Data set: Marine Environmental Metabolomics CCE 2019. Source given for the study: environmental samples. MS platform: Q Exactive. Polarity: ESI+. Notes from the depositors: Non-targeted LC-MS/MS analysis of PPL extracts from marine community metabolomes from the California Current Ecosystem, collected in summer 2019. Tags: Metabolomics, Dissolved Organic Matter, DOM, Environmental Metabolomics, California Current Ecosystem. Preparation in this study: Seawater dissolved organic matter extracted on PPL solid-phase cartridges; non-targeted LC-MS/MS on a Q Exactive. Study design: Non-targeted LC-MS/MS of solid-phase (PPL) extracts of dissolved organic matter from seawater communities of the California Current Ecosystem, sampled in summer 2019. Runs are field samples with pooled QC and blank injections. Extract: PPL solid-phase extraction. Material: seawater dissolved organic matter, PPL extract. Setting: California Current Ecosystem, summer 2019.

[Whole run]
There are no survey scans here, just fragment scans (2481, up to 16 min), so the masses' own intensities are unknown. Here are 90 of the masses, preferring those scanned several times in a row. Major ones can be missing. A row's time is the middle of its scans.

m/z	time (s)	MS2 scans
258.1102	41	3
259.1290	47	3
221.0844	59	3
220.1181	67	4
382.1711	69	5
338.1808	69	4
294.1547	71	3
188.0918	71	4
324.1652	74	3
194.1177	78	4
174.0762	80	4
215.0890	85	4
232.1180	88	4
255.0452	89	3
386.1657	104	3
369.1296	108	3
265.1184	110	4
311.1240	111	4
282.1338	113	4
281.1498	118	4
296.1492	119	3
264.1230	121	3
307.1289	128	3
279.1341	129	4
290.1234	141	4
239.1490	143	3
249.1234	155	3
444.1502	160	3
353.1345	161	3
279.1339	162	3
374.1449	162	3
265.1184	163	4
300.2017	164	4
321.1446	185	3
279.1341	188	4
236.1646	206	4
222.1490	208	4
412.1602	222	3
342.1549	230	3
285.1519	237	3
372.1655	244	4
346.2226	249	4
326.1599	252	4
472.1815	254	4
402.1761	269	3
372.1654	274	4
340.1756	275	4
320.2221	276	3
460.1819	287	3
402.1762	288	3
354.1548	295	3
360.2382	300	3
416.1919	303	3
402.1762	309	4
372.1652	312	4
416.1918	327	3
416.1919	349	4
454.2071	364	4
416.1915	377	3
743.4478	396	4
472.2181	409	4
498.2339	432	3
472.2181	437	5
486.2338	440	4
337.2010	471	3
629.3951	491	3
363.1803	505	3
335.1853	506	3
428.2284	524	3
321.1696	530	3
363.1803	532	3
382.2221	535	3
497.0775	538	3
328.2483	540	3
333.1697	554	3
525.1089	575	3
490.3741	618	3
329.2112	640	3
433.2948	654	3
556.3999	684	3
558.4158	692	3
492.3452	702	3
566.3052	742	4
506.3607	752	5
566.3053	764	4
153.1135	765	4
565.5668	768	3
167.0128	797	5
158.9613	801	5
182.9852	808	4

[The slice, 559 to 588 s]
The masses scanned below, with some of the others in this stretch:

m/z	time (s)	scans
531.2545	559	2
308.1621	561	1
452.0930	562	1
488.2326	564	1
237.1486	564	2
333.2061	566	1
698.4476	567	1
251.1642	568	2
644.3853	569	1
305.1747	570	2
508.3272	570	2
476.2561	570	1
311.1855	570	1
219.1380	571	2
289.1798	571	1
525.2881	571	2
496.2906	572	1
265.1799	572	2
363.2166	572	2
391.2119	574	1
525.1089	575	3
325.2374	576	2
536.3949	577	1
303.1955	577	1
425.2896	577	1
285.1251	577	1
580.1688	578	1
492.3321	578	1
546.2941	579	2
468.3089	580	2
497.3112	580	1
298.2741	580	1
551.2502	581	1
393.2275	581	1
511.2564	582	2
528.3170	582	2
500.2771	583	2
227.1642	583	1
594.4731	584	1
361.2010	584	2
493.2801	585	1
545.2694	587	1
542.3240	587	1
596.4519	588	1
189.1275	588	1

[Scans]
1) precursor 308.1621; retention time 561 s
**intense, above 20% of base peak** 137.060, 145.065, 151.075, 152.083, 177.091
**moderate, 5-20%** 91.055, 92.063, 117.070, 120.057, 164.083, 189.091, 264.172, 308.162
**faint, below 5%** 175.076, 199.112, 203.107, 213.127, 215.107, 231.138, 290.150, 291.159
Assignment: By mass alone: 117.070 C9H9+, 91.055 C7H7+. Formula candidates: C13H27NO5P+, score 0.16. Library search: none.

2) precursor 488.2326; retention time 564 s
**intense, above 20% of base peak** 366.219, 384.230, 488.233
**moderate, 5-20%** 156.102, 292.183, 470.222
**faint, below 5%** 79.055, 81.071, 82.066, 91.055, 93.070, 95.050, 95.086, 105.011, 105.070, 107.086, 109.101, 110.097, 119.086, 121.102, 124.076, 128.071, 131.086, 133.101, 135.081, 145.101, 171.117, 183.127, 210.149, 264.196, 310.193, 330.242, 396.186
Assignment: Mass differences fit H2O to 470.222. Formula candidates: C23H40NO6P2+, score 0.81. The first would be C23H39NO6P2 as [M+H]+. Under C23H40NO6P2+: assigned ions: 470.222 C23H38NO5P2+, 366.219 C20H33NO3P+, 264.196 C16H26NO2+, 210.149 C12H20NO2+, 156.102 C8H14NO2+, 145.101 C11H13+, 133.101 C10H13+, 124.076 C7H10NO+, 121.102 C9H13+, 119.086 C9H11+, 110.097 C7H12N+, 107.086 C8H11+, 105.070 C8H9+, 93.070 C7H9+, 82.066 C5H8N+, 81.071 C6H9+, 79.055 C6H7+. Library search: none.

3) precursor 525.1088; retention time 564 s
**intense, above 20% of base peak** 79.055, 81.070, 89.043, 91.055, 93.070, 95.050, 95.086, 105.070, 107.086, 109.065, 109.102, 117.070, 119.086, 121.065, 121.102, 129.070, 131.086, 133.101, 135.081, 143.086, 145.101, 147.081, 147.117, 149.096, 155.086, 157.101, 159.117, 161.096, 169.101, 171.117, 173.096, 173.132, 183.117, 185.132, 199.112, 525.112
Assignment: Precursor ion composition C19H25O17+; no structure assigned.
Annotated peaks:
  79.055: C6H7+
  81.070: C6H9+
  91.055: C7H7+
  93.070: C7H9+
  95.050: C6H7O+
  95.086: C7H11+
  105.070: C8H9+
  107.086: C8H11+
  109.065: C7H9O+
  109.102: C8H13+
  117.070: C9H9+
  119.086: C9H11+
  121.065: C8H9O+
  121.102: C9H13+
  129.070: C10H9+
  131.086: C10H11+
  133.101: C10H13+
  135.081: C9H11O+
  143.086: C11H11+
  145.101: C11H13+
  147.081: C10H11O+
  147.117: C11H15+
  149.096: C10H13O+
  155.086: C12H11+
  157.101: C12H13+
  159.117: C12H15+
  161.096: C11H13O+
  169.101: C13H13+
  171.117: C13H15+
  173.096: C12H13O+
  173.132: C13H17+
  183.117: C14H15+
  185.132: C14H17+
  199.112: C14H15O+
  525.112: C19H25O17+ (precursor)

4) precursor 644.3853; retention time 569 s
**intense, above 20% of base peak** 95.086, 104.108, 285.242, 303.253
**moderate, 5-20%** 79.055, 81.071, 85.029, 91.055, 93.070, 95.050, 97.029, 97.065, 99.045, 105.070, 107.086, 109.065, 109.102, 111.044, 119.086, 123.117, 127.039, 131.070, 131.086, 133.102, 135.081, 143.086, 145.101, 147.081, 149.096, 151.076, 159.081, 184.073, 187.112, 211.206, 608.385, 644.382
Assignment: Ion formula C29H58NO14+; adduct and structure open. Estimated probability 1.00. Class: Glycerolipids.
Annotated peaks:
  79.055: C6H7+
  81.071: C6H9+
  85.029: C4H5O2+
  91.055: C7H7+
  93.070: C7H9+
  95.050: C6H7O+
  95.086: C7H11+
  97.029: C5H5O2+
  97.065: C6H9O+
  99.045: C5H7O2+
  105.070: C8H9+
  107.086: C8H11+
  109.065: C7H9O+
  109.102: C8H13+
  111.044: C6H7O2+
  119.086: C9H11+
  123.117: C9H15+
  127.039: C6H7O3+
  131.070: C6H11O3+
  131.086: C10H11+
  133.102: C10H13+
  135.081: C9H11O+
  143.086: C11H11+
  145.101: C11H13+
  147.081: C10H11O+
  149.096: C10H13O+
  151.076: C9H11O2+
  159.081: C11H11O+
  187.112: C13H15O+
  211.206: C14H27O+
  285.242: C17H33O3+
  303.253: C17H35O4+
  644.382: C29H58NO14+ (precursor)

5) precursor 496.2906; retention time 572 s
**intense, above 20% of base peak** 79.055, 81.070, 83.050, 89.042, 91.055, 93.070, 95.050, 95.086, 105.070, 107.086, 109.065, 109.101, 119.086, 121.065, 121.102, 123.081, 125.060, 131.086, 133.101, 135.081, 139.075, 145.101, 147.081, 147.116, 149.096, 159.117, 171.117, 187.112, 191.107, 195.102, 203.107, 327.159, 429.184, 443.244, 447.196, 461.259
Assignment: Likely formula C26H38O8 ([M+NH4]+, ion C26H42NO8+). Estimated probability 0.97.
Annotated peaks:
  79.055: C6H7+
  81.070: C6H9+
  83.050: C5H7O+
  91.055: C7H7+
  93.070: C7H9+
  95.050: C6H7O+
  95.086: C7H11+
  105.070: C8H9+
  107.086: C8H11+
  109.065: C7H9O+
  109.101: C8H13+
  119.086: C9H11+
  121.065: C8H9O+
  121.102: C9H13+
  123.081: C8H11O+
  125.060: C7H9O2+
  131.086: C10H11+
  133.101: C10H13+
  135.081: C9H11O+
  139.075: C8H11O2+
  145.101: C11H13+
  147.081: C10H11O+
  147.116: C11H15+
  149.096: C10H13O+
  159.117: C12H15+
  171.117: C13H15+
  187.112: C13H15O+
  191.107: C12H15O2+
  195.102: C11H15O3+
  203.107: C13H15O2+
  443.244: C26H35O6+ (2 H2O + NH3 lost)

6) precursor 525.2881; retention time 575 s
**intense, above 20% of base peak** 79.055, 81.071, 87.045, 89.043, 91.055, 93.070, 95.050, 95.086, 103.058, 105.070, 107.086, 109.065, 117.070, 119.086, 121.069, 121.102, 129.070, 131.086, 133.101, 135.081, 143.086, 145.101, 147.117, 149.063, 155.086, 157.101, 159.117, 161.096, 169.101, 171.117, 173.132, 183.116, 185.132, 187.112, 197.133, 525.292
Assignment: Formula candidates: C28H45O7S+, score 0.83. The first would be C28H44O7S as [M+H]+. Under C28H45O7S+: assigned product ions: 197.133 C15H17+, 187.112 C13H15O+, 185.132 C14H17+, 173.132 C13H17+, 171.117 C13H15+, 169.101 C13H13+, 161.096 C11H13O+, 159.117 C12H15+, 157.101 C12H13+, 155.086 C12H11+, 149.063 C6H13O2S+, 147.117 C11H15+, 145.101 C11H13+, 143.086 C11H11+, 135.081 C9H11O+, 133.101 C10H13+, 131.086 C10H11+, 129.070 C10H9+, 121.102 C9H13+, 121.069 C5H13OS+, 119.086 C9H11+, 117.070 C9H9+, 109.065 C7H9O+, 107.086 C8H11+, 105.070 C8H9+, 103.058 C5H11S+, 95.086 C7H11+, 95.050 C6H7O+, 93.070 C7H9+, 91.055 C7H7+, 89.043 C4H9S+, 87.045 C4H7O2+, 81.071 C6H9+, 79.055 C6H7+. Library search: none.

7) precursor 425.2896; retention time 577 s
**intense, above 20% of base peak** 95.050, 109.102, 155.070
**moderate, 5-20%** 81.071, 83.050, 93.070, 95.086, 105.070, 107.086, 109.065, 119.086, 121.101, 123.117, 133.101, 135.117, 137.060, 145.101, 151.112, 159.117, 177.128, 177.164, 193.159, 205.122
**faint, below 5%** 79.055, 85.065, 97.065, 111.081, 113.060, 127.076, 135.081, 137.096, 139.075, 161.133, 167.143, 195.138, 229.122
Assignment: Ion formula C24H41O6+; adduct and structure open. Estimated probability 1.00.
Annotated peaks:
  81.071: C6H9+
  83.050: C5H7O+
  85.065: C5H9O+
  93.070: C7H9+
  95.050: C6H7O+
  95.086: C7H11+
  105.070: C8H9+
  107.086: C8H11+
  109.065: C7H9O+
  109.102: C8H13+
  119.086: C9H11+
  121.101: C9H13+
  123.117: C9H15+
  133.101: C10H13+
  135.117: C10H15+
  137.060: C8H9O2+
  145.101: C11H13+
  151.112: C10H15O+
  155.070: C8H11O3+
  159.117: C12H15+
  177.128: C12H17O+
  177.164: C13H21+
  193.159: C13H21O+
  195.138: C12H19O2+
  205.122: C13H17O2+

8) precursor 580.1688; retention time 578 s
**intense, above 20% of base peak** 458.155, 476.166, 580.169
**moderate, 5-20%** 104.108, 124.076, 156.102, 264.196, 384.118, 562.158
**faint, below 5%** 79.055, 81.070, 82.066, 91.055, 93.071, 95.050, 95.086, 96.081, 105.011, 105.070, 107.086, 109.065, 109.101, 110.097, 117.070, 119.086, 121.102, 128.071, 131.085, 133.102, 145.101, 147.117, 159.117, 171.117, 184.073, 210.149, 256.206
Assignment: By mass alone: 171.117 C13H15+, 159.117 C12H15+, 156.102 C8H14NO2+, 147.117 C11H15+, 133.102 C10H13+, 131.085 C10H11+, 128.071 C6H10NO2+, 124.076 C7H10NO+, 121.102 C9H13+, 119.086 C9H11+, 117.070 C9H9+, 110.097 C7H12N+, 109.101 C8H13+, 109.065 C7H9O+, 107.086 C8H11+, 105.070 C8H9+, 104.108 C5H14NO+, 96.081 C6H10N+, 95.086 C7H11+, 95.050 C6H7O+, 93.071 C7H9+, 91.055 C7H7+, 82.066 C5H8N+, 81.070 C6H9+, 79.055 C6H7+. Often a marker: 104.108 (choline); isomers are possible. Formula: undetermined. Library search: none.

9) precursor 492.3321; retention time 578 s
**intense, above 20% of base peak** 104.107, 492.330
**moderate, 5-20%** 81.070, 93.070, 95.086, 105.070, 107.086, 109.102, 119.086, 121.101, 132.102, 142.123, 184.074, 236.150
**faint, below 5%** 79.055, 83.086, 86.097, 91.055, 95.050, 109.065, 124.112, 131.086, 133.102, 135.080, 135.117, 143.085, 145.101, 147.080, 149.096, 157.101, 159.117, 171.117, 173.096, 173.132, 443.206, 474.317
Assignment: Lipid: LDGTS 18:5 (C28H45NO6, [M+H]+). Double-bond position and branching are not determined.
Annotated peaks:
  79.055: C6H7+
  81.070: C6H9+
  83.086: C6H11+
  91.055: C7H7+
  93.070: C7H9+
  95.050: C6H7O+
  95.086: C7H11+
  105.070: C8H9+
  107.086: C8H11+
  109.065: C7H9O+
  109.102: C8H13+
  119.086: C9H11+
  121.101: C9H13+
  124.112: C8H14N+
  131.086: C10H11+
  132.102: C6H14NO2+
  133.102: C10H13+
  135.080: C9H11O+
  135.117: C10H15+
  142.123: C8H16NO+
  143.085: C11H11+
  145.101: C11H13+
  147.080: C10H11O+
  149.096: C10H13O+
  157.101: C12H13+
  159.117: C12H15+
  171.117: C13H15+
  173.096: C12H13O+
  173.132: C13H17+
  236.150: C10H22NO5+
  492.330: C28H46NO6+ (precursor)

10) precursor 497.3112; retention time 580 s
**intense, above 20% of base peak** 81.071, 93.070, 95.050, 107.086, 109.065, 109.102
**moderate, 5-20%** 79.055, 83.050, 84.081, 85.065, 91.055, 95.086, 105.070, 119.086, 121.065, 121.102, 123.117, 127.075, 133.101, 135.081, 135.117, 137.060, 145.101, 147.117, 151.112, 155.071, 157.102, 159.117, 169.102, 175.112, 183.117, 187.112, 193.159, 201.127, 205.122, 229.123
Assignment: Ion formula C27H45O8+; adduct and structure open. Estimated probability 0.98.
Annotated peaks:
  79.055: C6H7+
  81.071: C6H9+
  83.050: C5H7O+
  85.065: C5H9O+
  91.055: C7H7+
  93.070: C7H9+
  95.050: C6H7O+
  95.086: C7H11+
  105.070: C8H9+
  107.086: C8H11+
  109.065: C7H9O+
  109.102: C8H13+
  119.086: C9H11+
  121.065: C8H9O+
  121.102: C9H13+
  123.117: C9H15+
  127.075: C7H11O2+
  133.101: C10H13+
  135.081: C9H11O+
  135.117: C10H15+
  137.060: C8H9O2+
  145.101: C11H13+
  147.117: C11H15+
  151.112: C10H15O+
  155.071: C8H11O3+
  157.102: C12H13+
  159.117: C12H15+
  169.102: C13H13+
  175.112: C12H15O+
  183.117: C14H15+
  187.112: C13H15O+
  193.159: C13H21O+
  229.123: C15H17O2+

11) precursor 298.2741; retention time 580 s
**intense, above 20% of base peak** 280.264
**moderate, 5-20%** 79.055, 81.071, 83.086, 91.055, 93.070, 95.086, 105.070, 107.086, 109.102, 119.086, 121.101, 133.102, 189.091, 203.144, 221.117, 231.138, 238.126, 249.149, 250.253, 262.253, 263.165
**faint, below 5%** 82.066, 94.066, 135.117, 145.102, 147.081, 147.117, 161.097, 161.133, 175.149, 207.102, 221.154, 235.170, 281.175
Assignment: Likely formula C18H35NO2 ([M+H]+, ion C18H36NO2+). Estimated probability 0.83.
Annotated peaks:
  79.055: C6H7+
  81.071: C6H9+
  83.086: C6H11+
  91.055: C7H7+
  93.070: C7H9+
  95.086: C7H11+
  105.070: C8H9+
  107.086: C8H11+
  109.102: C8H13+ (C10H23NO2 lost)
  119.086: C9H11+
  121.101: C9H13+
  133.102: C10H13+
  135.117: C10H15+
  250.253: C17H32N+ (CH4O2 lost)
  262.253: C18H32N+ (2 H2O lost)
  280.264: C18H34NO+ (H2O lost)

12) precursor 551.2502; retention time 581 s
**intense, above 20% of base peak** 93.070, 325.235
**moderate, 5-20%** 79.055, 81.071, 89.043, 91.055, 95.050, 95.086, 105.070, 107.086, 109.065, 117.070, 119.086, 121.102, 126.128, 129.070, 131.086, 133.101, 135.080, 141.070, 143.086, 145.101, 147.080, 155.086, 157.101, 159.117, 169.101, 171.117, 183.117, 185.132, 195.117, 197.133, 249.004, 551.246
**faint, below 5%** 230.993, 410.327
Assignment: Tentatively the lipid SQMG 14:0 (C23H44O11S, [M+Na]+). Estimated probability 0.66.
Annotated peaks:
  79.055: C6H7+
  81.071: C6H9+
  89.043: C4H9S+
  91.055: C7H7+
  93.070: C7H9+
  95.050: C6H7O+
  95.086: C7H11+
  105.070: C8H9+
  107.086: C8H11+
  109.065: C7H9O+
  117.070: C9H9+
  119.086: C9H11+
  121.102: C9H13+
  129.070: C10H9+
  131.086: C10H11+
  133.101: C10H13+
  135.080: C9H11O+
  141.070: C11H9+
  143.086: C11H11+
  145.101: C11H13+
  147.080: C10H11O+
  155.086: C12H11+
  157.101: C12H13+
  159.117: C12H15+
  169.101: C13H13+
  171.117: C13H15+
  183.117: C14H15+
  185.132: C14H17+
  195.117: C15H15+
  197.133: C15H17+
  325.235: C17H34NaO4+
  551.246: C23H44NaO11S+ (precursor)

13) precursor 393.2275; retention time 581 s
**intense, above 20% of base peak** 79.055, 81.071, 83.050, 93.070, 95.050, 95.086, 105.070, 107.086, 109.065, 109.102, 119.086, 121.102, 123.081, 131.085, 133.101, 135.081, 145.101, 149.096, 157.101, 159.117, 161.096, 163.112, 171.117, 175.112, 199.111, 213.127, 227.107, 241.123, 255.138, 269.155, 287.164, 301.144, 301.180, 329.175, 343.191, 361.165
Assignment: Best ion formula, uncertain: C22H33O6+. Estimated probability 0.82.
Annotated peaks:
  79.055: C6H7+
  81.071: C6H9+
  83.050: C5H7O+
  93.070: C7H9+
  95.050: C6H7O+
  95.086: C7H11+
  105.070: C8H9+
  107.086: C8H11+
  109.065: C7H9O+
  109.102: C8H13+
  119.086: C9H11+
  121.102: C9H13+
  123.081: C8H11O+
  131.085: C10H11+
  133.101: C10H13+
  135.081: C9H11O+
  145.101: C11H13+
  149.096: C10H13O+
  157.101: C12H13+
  159.117: C12H15+
  161.096: C11H13O+
  163.112: C11H15O+
  171.117: C13H15+
  175.112: C12H15O+
  199.111: C14H15O+ (C8H18O5 lost)
  213.127: C15H17O+ (C7H16O5 lost)
  287.164: C18H23O3+ (C4H10O3 lost)
  301.180: C19H25O3+ (C3H8O3 lost)
  329.175: C20H25O4+
  343.191: C21H27O4+

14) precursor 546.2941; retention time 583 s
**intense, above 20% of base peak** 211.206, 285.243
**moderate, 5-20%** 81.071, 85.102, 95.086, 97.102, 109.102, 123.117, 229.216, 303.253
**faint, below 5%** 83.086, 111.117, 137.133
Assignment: Comes out with scan 12, and the two masses fit one molecule, C23H44O11S, as [M+Na]+ there and [M+NH4]+ here. Tentatively the lipid SQMG 14:0 (C23H44O11S, [M+NH4]+). Estimated probability 0.67.
Annotated peaks:
  81.071: C6H9+
  85.102: C6H13+
  95.086: C7H11+
  97.102: C7H13+
  109.102: C8H13+
  111.117: C8H15+
  123.117: C9H15+
  211.206: C14H27O+
  229.216: C14H29O2+
  285.243: C17H33O3+
  303.253: C17H35O4+

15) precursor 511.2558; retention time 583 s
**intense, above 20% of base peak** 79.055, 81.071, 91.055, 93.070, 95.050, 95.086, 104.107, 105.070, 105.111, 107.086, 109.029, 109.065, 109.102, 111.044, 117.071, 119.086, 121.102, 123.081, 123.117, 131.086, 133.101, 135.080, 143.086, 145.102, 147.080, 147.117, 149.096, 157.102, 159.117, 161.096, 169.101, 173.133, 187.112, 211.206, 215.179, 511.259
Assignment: Best ion formula, uncertain: C23H43O10S+. This scan alone may not settle the call. Estimated probability 0.64.
Annotated peaks:
  79.055: C6H7+
  81.071: C6H9+
  91.055: C7H7+
  93.070: C7H9+
  95.050: C6H7O+
  95.086: C7H11+
  105.070: C8H9+
  107.086: C8H11+
  109.029: C6H5O2+
  109.065: C7H9O+
  109.102: C8H13+
  111.044: C6H7O2+
  117.071: C9H9+
  119.086: C9H11+
  121.102: C9H13+
  123.081: C8H11O+
  123.117: C9H15+
  131.086: C10H11+
  133.101: C10H13+
  135.080: C9H11O+
  143.086: C11H11+
  145.102: C11H13+
  147.080: C10H11O+
  147.117: C11H15+
  149.096: C10H13O+
  157.102: C12H13+
  159.117: C12H15+
  161.096: C11H13O+
  169.101: C13H13+
  173.133: C13H17+
  187.112: C13H15O+
  211.206: C14H27O+
  215.179: C16H23+
  511.259: C23H43O10S+ (precursor)

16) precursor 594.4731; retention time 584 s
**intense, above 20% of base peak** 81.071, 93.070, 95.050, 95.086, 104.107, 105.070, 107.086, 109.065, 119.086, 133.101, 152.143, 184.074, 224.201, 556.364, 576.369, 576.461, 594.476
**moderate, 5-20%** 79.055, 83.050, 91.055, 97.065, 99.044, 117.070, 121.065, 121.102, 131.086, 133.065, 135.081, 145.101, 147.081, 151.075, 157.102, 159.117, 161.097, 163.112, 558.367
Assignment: By mass alone: 159.117 C12H15+, 157.102 C12H13+, 152.143 C10H18N+, 145.101 C11H13+, 135.081 C9H11O+, 133.101 C10H13+, 131.086 C10H11+, 121.102 C9H13+, 121.065 C8H9O+, 119.086 C9H11+, 117.070 C9H9+, 109.065 C7H9O+, 107.086 C8H11+, 105.070 C8H9+, 104.107 C5H14NO+, 99.044 C5H7O2+, 97.065 C6H9O+, 95.086 C7H11+, 95.050 C6H7O+, 93.070 C7H9+, 91.055 C7H7+, 83.050 C5H7O+, 81.071 C6H9+, 79.055 C6H7+. Often a marker: 104.107 (choline), 91.055 (benzyl or tropylium); isomers are possible. Formula: undetermined. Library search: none.

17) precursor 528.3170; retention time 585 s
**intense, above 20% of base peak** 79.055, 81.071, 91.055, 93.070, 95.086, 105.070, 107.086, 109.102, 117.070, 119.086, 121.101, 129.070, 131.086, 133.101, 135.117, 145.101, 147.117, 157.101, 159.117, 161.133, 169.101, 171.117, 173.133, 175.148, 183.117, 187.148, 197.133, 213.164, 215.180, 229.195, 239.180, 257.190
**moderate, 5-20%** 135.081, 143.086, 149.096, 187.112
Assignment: Best ion formula, uncertain: C27H46NO9+. Estimated probability 0.60.
Annotated peaks:
  79.055: C6H7+
  81.071: C6H9+
  91.055: C7H7+
  93.070: C7H9+
  95.086: C7H11+
  105.070: C8H9+
  107.086: C8H11+
  109.102: C8H13+
  117.070: C9H9+
  119.086: C9H11+
  121.101: C9H13+
  129.070: C10H9+
  131.086: C10H11+
  133.101: C10H13+
  135.081: C9H11O+
  135.117: C10H15+
  143.086: C11H11+
  145.101: C11H13+
  147.117: C11H15+
  149.096: C10H13O+
  157.101: C12H13+
  159.117: C12H15+
  161.133: C12H17+
  169.101: C13H13+
  171.117: C13H15+
  173.133: C13H17+
  175.148: C13H19+
  183.117: C14H15+
  187.112: C13H15O+
  187.148: C14H19+
  197.133: C15H17+
  213.164: C16H21+
  215.180: C16H23+
  229.195: C17H25+
  239.180: C18H23+
  257.190: C18H25O+

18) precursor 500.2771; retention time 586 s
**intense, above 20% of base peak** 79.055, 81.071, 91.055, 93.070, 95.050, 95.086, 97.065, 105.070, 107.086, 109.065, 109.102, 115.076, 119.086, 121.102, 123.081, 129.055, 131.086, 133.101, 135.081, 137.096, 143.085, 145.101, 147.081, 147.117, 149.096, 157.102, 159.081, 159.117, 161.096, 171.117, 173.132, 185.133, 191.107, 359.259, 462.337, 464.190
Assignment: lysophosphatidylethanolamine; LPE 20:5; C25H42NO7P; [M+H]+. The chain is known only by its carbons and double bonds.
Annotated peaks:
  79.055: C6H7+
  81.071: C6H9+
  91.055: C7H7+
  93.070: C7H9+
  95.050: C6H7O+
  95.086: C7H11+
  97.065: C6H9O+
  105.070: C8H9+
  107.086: C8H11+
  109.065: C7H9O+
  109.102: C8H13+
  115.076: C6H11O2+
  119.086: C9H11+
  121.102: C9H13+
  123.081: C8H11O+
  129.055: C6H9O3+
  131.086: C10H11+
  133.101: C10H13+
  135.081: C9H11O+
  137.096: C9H13O+
  143.085: C11H11+
  145.101: C11H13+
  147.081: C10H11O+
  147.117: C11H15+
  149.096: C10H13O+
  157.102: C12H13+
  159.081: C11H11O+
  159.117: C12H15+
  161.096: C11H13O+
  171.117: C13H15+
  173.132: C13H17+
  185.133: C14H17+
  191.107: C12H15O2+
  359.259: C23H35O3+ (C2H8NO4P lost)

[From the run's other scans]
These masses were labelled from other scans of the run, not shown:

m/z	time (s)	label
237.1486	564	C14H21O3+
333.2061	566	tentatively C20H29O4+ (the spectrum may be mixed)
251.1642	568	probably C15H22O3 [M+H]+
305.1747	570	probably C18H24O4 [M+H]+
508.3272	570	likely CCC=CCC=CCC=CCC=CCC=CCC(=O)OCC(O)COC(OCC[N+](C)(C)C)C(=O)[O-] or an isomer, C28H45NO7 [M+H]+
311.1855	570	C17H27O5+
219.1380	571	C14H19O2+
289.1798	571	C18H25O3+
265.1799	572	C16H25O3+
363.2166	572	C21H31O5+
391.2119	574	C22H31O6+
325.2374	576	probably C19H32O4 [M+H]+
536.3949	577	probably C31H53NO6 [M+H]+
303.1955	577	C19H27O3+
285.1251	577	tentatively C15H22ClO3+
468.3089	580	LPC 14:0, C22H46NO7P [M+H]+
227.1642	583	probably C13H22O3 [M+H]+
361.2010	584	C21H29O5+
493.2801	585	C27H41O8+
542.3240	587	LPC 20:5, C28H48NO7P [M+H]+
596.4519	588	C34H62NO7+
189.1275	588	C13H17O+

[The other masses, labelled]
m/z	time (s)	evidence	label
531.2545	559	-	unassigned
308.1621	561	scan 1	unassigned
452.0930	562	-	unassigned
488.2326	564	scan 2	unassigned
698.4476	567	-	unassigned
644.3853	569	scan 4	C29H58NO14+
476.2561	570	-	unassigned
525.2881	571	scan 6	unassigned
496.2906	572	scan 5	probably C26H38O8 [M+NH4]+
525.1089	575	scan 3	C19H25O17+
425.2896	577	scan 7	C24H41O6+
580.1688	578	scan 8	unassigned
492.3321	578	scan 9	LDGTS 18:5, C28H45NO6 [M+H]+
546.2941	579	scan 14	tentatively SQMG 14:0, C23H44O11S [M+NH4]+
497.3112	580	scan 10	C27H45O8+
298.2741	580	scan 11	probably C18H35NO2 [M+H]+
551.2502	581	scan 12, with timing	probably [M+Na]+ of the molecule that gives 546.2941 (tentatively SQMG 14:0)
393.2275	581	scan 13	tentatively C22H33O6+
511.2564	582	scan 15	tentatively C23H43O10S+
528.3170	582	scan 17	tentatively C27H46NO9+
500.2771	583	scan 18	LPE 20:5, C25H42NO7P [M+H]+
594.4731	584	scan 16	unassigned
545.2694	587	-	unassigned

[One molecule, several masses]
- At 579 s, 2 masses probably come from one molecule, tentatively SQMG 14:0 (C23H44O11S): 546.2941 [M+NH4]+ and 551.2502 [M+Na]+.